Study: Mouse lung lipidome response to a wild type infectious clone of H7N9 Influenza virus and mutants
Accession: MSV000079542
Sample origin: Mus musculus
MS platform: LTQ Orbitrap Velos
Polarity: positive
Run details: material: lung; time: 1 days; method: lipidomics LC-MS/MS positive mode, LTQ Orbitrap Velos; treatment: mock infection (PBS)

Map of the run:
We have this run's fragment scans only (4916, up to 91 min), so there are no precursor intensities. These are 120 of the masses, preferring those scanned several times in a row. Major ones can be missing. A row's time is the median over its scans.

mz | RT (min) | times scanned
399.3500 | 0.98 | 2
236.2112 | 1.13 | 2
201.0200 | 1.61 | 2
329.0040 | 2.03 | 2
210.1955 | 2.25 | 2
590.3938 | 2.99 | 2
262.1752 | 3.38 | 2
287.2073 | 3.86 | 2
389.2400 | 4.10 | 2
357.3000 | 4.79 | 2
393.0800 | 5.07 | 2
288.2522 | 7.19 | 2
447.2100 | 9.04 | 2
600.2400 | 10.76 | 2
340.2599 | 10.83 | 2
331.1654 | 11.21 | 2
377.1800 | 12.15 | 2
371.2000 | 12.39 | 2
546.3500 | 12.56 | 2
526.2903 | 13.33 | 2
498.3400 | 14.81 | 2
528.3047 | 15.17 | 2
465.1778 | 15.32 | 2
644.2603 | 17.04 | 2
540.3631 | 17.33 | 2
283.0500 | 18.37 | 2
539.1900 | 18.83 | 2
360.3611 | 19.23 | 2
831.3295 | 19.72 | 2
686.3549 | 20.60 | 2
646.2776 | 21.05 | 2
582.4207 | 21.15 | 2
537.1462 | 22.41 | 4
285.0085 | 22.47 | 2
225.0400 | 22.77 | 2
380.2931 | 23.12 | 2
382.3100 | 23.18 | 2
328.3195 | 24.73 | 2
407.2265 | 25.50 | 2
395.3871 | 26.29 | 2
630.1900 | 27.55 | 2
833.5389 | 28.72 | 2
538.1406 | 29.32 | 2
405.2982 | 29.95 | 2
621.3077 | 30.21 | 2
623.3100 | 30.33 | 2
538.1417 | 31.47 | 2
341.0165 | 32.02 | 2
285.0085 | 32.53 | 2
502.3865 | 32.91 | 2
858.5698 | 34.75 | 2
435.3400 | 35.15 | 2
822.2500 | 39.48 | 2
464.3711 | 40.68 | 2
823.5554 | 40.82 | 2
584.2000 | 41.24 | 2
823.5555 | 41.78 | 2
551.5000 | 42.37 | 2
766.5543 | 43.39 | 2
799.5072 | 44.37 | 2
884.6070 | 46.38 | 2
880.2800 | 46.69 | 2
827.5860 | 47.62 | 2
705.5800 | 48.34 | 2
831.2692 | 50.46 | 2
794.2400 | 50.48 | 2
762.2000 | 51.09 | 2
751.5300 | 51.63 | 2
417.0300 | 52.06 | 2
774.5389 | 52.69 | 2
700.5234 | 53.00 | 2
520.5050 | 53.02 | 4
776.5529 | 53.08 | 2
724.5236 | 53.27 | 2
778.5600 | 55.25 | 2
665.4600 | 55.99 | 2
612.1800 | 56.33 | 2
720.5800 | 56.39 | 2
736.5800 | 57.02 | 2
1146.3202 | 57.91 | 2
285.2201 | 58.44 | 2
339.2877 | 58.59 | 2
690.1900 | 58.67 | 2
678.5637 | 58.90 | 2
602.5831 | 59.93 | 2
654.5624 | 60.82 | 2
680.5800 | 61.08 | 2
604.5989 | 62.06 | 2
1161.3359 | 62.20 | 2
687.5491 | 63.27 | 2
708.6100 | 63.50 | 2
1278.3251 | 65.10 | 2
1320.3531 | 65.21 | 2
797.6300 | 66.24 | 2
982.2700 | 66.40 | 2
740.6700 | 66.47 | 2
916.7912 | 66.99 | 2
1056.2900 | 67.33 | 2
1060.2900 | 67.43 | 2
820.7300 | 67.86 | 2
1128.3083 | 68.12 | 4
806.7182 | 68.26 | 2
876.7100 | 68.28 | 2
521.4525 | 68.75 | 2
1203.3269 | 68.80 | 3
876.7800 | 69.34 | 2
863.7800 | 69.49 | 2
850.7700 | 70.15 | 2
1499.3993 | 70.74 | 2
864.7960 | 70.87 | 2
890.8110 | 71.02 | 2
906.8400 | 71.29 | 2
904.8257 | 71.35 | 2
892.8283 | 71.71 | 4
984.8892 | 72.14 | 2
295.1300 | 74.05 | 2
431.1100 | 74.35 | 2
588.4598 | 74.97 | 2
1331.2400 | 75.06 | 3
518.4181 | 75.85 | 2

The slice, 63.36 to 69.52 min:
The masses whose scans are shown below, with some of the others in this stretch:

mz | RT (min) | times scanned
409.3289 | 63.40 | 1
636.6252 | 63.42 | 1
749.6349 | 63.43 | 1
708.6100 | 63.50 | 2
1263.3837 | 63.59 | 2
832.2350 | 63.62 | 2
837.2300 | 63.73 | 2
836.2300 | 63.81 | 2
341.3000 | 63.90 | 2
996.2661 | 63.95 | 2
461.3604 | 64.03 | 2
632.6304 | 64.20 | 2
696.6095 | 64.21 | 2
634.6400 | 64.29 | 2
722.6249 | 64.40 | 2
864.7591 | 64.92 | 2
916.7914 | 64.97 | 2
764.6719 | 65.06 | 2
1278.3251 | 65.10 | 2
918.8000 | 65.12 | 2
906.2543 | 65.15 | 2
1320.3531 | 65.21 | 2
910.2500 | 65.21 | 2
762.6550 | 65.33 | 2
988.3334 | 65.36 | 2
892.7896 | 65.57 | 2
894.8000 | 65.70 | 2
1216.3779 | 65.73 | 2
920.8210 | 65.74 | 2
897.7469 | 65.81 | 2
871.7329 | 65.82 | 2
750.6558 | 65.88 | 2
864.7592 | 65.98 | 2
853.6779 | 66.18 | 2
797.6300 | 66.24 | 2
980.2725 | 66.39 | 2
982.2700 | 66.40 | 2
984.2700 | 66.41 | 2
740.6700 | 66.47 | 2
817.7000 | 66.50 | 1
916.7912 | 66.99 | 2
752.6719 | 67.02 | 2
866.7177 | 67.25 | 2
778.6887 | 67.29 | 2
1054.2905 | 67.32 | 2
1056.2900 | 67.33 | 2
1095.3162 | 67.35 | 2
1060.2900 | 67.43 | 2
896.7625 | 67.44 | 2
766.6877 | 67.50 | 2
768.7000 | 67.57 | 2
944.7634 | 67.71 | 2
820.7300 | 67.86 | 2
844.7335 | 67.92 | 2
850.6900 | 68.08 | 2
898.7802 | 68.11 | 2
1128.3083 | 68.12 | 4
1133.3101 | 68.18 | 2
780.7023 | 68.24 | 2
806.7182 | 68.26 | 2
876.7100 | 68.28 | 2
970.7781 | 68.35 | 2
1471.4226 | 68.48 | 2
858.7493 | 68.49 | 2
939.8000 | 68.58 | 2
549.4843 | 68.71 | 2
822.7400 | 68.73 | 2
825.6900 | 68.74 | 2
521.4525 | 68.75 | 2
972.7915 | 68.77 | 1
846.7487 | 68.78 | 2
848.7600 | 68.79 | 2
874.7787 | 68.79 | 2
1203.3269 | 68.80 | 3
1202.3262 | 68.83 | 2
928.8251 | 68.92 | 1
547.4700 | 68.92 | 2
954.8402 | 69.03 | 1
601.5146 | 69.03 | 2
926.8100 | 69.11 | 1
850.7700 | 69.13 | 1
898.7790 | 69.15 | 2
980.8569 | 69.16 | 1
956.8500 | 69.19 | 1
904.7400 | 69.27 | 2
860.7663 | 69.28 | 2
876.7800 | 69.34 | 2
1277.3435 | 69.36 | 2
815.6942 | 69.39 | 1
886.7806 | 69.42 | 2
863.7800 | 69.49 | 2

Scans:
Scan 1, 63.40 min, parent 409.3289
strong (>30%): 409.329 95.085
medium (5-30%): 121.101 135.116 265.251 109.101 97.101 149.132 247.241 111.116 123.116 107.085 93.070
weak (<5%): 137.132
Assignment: Composition C25H45O4+; not identified further. Estimated probability 1.00.
Peak formulas, by exact mass: 409.329: C25H45O4+ precursor; 265.251: C18H33O+; 247.241: C18H31+; 149.132: C11H17+; 137.132: C10H17+; 135.116: C10H15+; 123.116: C9H15+; 121.101: C9H13+; 111.116: C8H15+; 109.101: C8H13+; 107.085: C8H11+; 97.101: C7H13+; 95.085: C7H11+; 93.070: C7H9+

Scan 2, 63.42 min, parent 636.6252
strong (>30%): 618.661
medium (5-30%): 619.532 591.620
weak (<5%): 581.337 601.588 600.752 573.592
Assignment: Ion formula probably C41H82NO3+. Some main peaks are unassigned, so the spectrum may be mixed.

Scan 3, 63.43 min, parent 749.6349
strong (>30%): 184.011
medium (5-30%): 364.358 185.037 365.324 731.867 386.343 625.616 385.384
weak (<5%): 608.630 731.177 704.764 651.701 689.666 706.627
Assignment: Composition C45H85N2O6+; not identified further. This ion alone may not settle the call. Estimated probability 0.92.
Peak formulas, by exact mass: 608.630: C40H82NO2+; 364.358: C24H46NO+; 184.011: C6H4N2O5+•

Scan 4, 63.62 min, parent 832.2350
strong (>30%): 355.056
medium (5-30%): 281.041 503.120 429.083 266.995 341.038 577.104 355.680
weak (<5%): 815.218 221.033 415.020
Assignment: Reads as siloxane background ion. This scan alone may not settle the call. Estimated probability 0.93.

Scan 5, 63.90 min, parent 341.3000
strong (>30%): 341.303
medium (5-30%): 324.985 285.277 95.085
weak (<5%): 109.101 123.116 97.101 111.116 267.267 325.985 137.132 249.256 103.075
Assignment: Small ions: 137.132 C10H17+, 123.116 C9H15+, 111.116 C8H15+, 109.101 C8H13+, 97.101 C7H13+, 95.085 C7H11+.

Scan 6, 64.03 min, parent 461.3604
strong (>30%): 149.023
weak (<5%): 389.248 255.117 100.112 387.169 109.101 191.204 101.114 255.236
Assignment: C29H49O4+; most likely C29H48O4 as [M+H]+. No structure assigned. Estimated probability 0.91.
Peak formulas, by exact mass: 149.023: C8H5O3+
Possible structures for C29H48O4 [M+H]+ (probability): 1-O-decyl 2-O-undecyl benzene-1,2-dicarboxylate, CCCCCCCCCCCOC(=O)c1ccccc1C(=O)OCCCCCCCCCC, p=0.16; 2-henicosoxycarbonylbenzoic acid, CCCCCCCCCCCCCCCCCCCCCOC(=O)c1ccccc1C(=O)O, p=0.10; 2-O-heptan-2-yl 1-O-tetradecyl benzene-1,2-dicarboxylate, CCCCCCCCCCCCCCOC(=O)c1ccccc1C(=O)OC(C)CCCCC, p=0.03; not listed, p=0.71

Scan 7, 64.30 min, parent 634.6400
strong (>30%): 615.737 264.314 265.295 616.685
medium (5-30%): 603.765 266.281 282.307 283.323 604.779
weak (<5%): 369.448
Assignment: Reads as inorganic or metal-containing ion. This scan alone may not settle the call. Estimated probability 0.78.

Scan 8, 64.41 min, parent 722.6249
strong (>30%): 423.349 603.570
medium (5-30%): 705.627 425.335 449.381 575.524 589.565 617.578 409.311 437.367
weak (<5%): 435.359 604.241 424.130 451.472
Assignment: Composition C44H84NO6+; not identified further. This scan alone may not settle the call.

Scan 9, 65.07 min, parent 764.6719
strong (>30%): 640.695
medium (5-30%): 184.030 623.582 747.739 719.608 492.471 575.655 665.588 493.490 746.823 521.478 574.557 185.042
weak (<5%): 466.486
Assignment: Ion formula probably C47H90NO6+.

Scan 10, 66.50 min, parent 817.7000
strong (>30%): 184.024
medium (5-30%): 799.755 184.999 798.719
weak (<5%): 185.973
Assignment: Ion formula probably C47H96N2O6P+. The selected precursor is its M+2 isotope peak.

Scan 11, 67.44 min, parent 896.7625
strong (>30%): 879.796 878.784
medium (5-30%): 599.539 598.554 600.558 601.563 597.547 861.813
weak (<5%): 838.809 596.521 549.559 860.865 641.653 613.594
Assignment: Ion formula probably C57H102NO6+. This scan alone may not settle the call. Some main peaks are unassigned, so the spectrum may be mixed.

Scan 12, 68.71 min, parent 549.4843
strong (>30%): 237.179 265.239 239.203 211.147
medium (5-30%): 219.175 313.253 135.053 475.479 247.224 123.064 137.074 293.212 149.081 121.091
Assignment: Composition C35H65O4+; not identified further. This scan alone may not settle the call. Some main peaks are unassigned, so the spectrum may be mixed.

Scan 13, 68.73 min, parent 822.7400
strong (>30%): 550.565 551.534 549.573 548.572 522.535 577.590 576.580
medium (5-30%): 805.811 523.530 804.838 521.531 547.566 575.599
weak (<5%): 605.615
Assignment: Ion formula probably C51H98NO6+. The selected precursor is its M+2 isotope peak. Estimated probability 0.75.

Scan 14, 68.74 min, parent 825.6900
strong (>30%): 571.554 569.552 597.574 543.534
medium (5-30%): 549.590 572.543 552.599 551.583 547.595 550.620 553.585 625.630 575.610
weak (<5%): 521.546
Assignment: Composition C51H94NaO6+; not identified further. This scan alone may not settle the call.

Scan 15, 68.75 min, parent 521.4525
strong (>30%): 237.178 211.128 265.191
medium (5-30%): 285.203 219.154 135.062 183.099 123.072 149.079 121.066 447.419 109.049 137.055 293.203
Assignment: Composition C33H61O4+; not identified further. This scan alone may not settle the call. Some main peaks are unassigned, so the spectrum may be mixed.

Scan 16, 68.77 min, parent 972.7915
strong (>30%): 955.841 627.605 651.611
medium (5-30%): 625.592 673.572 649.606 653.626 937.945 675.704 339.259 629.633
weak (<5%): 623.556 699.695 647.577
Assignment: Ion formula probably C63H106NO6+. Estimated probability 0.79.
Peak formulas, by exact mass: 699.695: C48H91O2+; 673.572: C43H77O5+; 627.605: C43H79O2+; 625.592: C43H77O2+; 623.556: C39H75O5+

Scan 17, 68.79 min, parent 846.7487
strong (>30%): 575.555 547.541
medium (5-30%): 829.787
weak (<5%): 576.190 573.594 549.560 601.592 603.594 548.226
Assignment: Composition C53H100NO6+; not identified further. This scan alone may not settle the call. Some main peaks are unassigned, so the spectrum may be mixed.

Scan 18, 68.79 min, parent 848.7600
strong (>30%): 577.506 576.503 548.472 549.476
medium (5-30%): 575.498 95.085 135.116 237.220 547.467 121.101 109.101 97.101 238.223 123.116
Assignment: Ion formula probably C53H100NO6+. The selected precursor is its M+2 isotope peak.

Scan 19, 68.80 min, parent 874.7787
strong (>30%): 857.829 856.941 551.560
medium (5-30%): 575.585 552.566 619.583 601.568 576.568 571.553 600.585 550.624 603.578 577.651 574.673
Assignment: Ion formula probably C55H104NO6+. This scan alone may not settle the call.

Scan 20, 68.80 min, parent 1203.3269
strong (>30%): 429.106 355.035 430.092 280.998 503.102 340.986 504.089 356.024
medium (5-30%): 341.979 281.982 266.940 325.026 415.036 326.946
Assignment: Reads as siloxane background ion. This scan alone may not settle the call. Estimated probability 0.93.

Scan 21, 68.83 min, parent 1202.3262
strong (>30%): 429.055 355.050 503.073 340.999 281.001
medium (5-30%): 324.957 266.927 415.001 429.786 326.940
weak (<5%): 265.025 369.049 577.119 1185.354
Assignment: Reads as siloxane background ion. This scan alone may not settle the call. Estimated probability 0.93.

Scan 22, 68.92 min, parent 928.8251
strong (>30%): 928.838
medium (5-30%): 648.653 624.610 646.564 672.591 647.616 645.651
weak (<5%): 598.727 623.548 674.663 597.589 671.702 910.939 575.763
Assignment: Ion formula probably C59H110NO6+. This scan alone may not settle the call. Estimated probability 0.78.
Peak formulas, by exact mass: 928.838: C59H110NO6+ precursor; 672.591: C43H78NO4+; 671.702: C47H91O+; 648.653: C47H84+•; 645.651: C44H85O2+

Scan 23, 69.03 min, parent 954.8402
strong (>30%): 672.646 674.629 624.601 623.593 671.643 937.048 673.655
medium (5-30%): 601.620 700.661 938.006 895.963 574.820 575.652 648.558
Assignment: Ion formula probably C61H112NO6+. Estimated probability 0.56.
Peak formulas, by exact mass: 700.661: C46H86NO3+; 674.629: C40H84NO6+; 672.646: C41H86NO5+; 623.593: C40H79O4+

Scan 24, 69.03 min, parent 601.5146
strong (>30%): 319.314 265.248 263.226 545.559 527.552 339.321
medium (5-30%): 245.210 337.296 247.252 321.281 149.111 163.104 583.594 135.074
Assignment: Ion formula probably C39H69O4+. This scan alone may not settle the call. Some main peaks are unassigned, so the spectrum may be mixed.

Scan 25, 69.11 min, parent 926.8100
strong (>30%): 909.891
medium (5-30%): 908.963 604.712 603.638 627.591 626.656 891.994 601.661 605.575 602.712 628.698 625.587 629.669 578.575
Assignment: Ion formula probably C59H108NO6+. Some main peaks are unassigned, so the spectrum may be mixed.

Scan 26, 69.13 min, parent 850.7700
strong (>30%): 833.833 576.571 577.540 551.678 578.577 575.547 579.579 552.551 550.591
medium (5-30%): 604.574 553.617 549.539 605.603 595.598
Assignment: Ion formula probably C53H102NO6+. The selected precursor is its M+2 isotope peak.

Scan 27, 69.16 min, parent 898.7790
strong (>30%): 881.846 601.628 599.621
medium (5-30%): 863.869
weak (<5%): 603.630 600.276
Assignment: Composition C57H104NO6+; not identified further. This scan alone may not settle the call.

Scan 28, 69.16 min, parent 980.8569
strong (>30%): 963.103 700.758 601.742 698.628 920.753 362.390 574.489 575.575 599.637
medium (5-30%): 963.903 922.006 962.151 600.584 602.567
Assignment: Ion formula probably C63H114NO6+.

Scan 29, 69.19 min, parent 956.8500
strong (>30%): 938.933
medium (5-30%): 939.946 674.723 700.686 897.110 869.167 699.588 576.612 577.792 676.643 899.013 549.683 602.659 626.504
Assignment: Ion formula probably C61H112NO6+. The selected precursor is its M+2 isotope peak.

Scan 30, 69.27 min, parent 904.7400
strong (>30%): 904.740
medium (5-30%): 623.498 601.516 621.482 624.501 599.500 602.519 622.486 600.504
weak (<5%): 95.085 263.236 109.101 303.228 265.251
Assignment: Small ions: 109.101 C8H13+, 95.085 C7H11+.

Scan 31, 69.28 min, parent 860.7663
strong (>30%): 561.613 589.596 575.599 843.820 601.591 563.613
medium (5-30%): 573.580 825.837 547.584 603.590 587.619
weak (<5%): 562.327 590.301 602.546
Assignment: Ion formula probably C54H102NO6+.

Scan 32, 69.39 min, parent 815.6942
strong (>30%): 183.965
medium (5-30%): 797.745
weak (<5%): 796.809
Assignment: Ion formula probably C47H96N2O6P+. This scan alone may not settle the call.

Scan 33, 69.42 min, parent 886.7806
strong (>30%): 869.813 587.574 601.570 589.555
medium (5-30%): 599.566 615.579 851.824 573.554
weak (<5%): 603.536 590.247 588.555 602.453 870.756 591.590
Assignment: Composition C56H104NO6+; not identified further. This scan alone may not settle the call. Some main peaks are unassigned, so the spectrum may be mixed.

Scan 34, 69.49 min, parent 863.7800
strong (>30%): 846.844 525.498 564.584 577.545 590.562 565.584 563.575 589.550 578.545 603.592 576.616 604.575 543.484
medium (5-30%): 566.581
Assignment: Ion formula probably C53H103N2O6+. This ion alone may not settle the call. Estimated probability 0.56.
Peak formulas, by exact mass: 589.550: C34H73N2O5+; 563.575: C38H75O2+; 525.498: C32H65N2O3+

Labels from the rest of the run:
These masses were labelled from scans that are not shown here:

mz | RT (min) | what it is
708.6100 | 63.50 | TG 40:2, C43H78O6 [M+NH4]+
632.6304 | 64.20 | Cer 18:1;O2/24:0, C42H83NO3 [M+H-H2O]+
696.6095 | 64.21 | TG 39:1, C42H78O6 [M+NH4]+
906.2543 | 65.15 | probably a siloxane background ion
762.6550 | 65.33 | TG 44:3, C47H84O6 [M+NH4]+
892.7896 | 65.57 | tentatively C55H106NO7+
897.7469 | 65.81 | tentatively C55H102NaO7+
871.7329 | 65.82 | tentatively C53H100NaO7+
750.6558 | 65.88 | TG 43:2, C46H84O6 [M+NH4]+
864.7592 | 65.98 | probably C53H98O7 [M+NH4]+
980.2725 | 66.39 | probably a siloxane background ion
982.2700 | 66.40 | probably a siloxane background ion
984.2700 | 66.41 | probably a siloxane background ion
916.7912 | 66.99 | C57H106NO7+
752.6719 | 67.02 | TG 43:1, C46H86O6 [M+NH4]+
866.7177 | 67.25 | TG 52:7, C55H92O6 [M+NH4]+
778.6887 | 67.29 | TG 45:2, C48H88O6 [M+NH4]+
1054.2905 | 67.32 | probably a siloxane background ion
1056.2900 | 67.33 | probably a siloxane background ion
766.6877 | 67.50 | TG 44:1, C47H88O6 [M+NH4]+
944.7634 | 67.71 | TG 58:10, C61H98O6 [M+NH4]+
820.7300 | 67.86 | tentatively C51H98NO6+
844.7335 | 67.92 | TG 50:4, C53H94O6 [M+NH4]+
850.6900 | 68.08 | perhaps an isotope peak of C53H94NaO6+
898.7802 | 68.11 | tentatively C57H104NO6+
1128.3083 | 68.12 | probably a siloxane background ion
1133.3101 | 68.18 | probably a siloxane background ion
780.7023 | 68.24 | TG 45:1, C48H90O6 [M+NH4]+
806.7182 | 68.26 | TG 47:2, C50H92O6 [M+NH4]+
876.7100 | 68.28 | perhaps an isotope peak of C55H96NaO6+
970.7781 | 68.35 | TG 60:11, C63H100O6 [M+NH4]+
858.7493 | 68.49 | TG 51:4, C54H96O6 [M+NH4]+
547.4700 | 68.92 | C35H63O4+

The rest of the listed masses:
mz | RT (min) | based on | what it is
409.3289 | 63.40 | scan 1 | C25H45O4+
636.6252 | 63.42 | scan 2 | tentatively C41H82NO3+ (the spectrum may be mixed)
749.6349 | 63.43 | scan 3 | probably C45H85N2O6+
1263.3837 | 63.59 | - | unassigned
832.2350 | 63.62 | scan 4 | probably a siloxane background ion
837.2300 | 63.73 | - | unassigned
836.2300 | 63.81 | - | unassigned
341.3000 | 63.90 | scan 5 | unassigned
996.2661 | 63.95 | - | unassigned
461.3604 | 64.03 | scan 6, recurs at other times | probably C29H48O4 [M+H]+ (perhaps background, or a peak's tail)
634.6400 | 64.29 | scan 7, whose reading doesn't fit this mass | unassigned
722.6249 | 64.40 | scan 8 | probably C44H84NO6+
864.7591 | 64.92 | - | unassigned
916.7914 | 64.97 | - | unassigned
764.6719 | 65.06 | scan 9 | tentatively C47H90NO6+
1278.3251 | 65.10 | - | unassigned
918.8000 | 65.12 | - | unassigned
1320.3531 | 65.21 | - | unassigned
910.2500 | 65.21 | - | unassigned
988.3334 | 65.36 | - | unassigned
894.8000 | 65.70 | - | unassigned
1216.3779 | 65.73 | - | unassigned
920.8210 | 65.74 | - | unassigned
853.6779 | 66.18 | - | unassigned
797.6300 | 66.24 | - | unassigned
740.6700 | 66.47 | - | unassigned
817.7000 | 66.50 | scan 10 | perhaps an isotope peak of C47H96N2O6P+
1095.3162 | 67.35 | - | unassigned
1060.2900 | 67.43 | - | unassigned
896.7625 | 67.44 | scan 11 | tentatively C57H102NO6+ (the spectrum may be mixed)
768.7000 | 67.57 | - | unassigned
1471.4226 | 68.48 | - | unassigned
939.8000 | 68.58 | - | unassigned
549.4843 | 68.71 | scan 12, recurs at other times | probably C35H65O4+ (the spectrum may be mixed) (perhaps background, or a peak's tail)
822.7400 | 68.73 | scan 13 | perhaps an isotope peak of C51H98NO6+
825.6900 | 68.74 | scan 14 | probably C51H94NaO6+
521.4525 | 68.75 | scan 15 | probably C33H61O4+ (the spectrum may be mixed)
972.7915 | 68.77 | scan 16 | tentatively C63H106NO6+
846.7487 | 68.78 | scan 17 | probably C53H100NO6+ (the spectrum may be mixed)
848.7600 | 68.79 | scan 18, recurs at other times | perhaps an isotope peak of C53H100NO6+ (perhaps background, or a peak's tail)
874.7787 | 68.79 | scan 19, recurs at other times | tentatively C55H104NO6+ (perhaps background, or a peak's tail)
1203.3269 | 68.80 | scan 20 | probably a siloxane background ion
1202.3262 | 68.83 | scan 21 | probably a siloxane background ion
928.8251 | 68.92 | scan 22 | tentatively C59H110NO6+
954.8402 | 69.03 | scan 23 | tentatively C61H112NO6+
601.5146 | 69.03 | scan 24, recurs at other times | tentatively C39H69O4+ (the spectrum may be mixed) (perhaps background, or a peak's tail)
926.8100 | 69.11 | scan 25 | tentatively C59H108NO6+ (the spectrum may be mixed)
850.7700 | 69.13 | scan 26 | perhaps an isotope peak of C53H102NO6+
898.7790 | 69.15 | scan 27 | probably C57H104NO6+
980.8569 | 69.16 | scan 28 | tentatively C63H114NO6+
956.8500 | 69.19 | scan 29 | perhaps an isotope peak of C61H112NO6+
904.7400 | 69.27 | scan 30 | unassigned
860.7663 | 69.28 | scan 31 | tentatively C54H102NO6+
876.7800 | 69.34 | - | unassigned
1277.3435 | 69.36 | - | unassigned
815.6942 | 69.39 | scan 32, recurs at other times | tentatively C47H96N2O6P+ (perhaps background, or a peak's tail)
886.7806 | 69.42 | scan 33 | probably C56H104NO6+ (the spectrum may be mixed)
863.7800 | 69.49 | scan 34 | tentatively C53H103N2O6+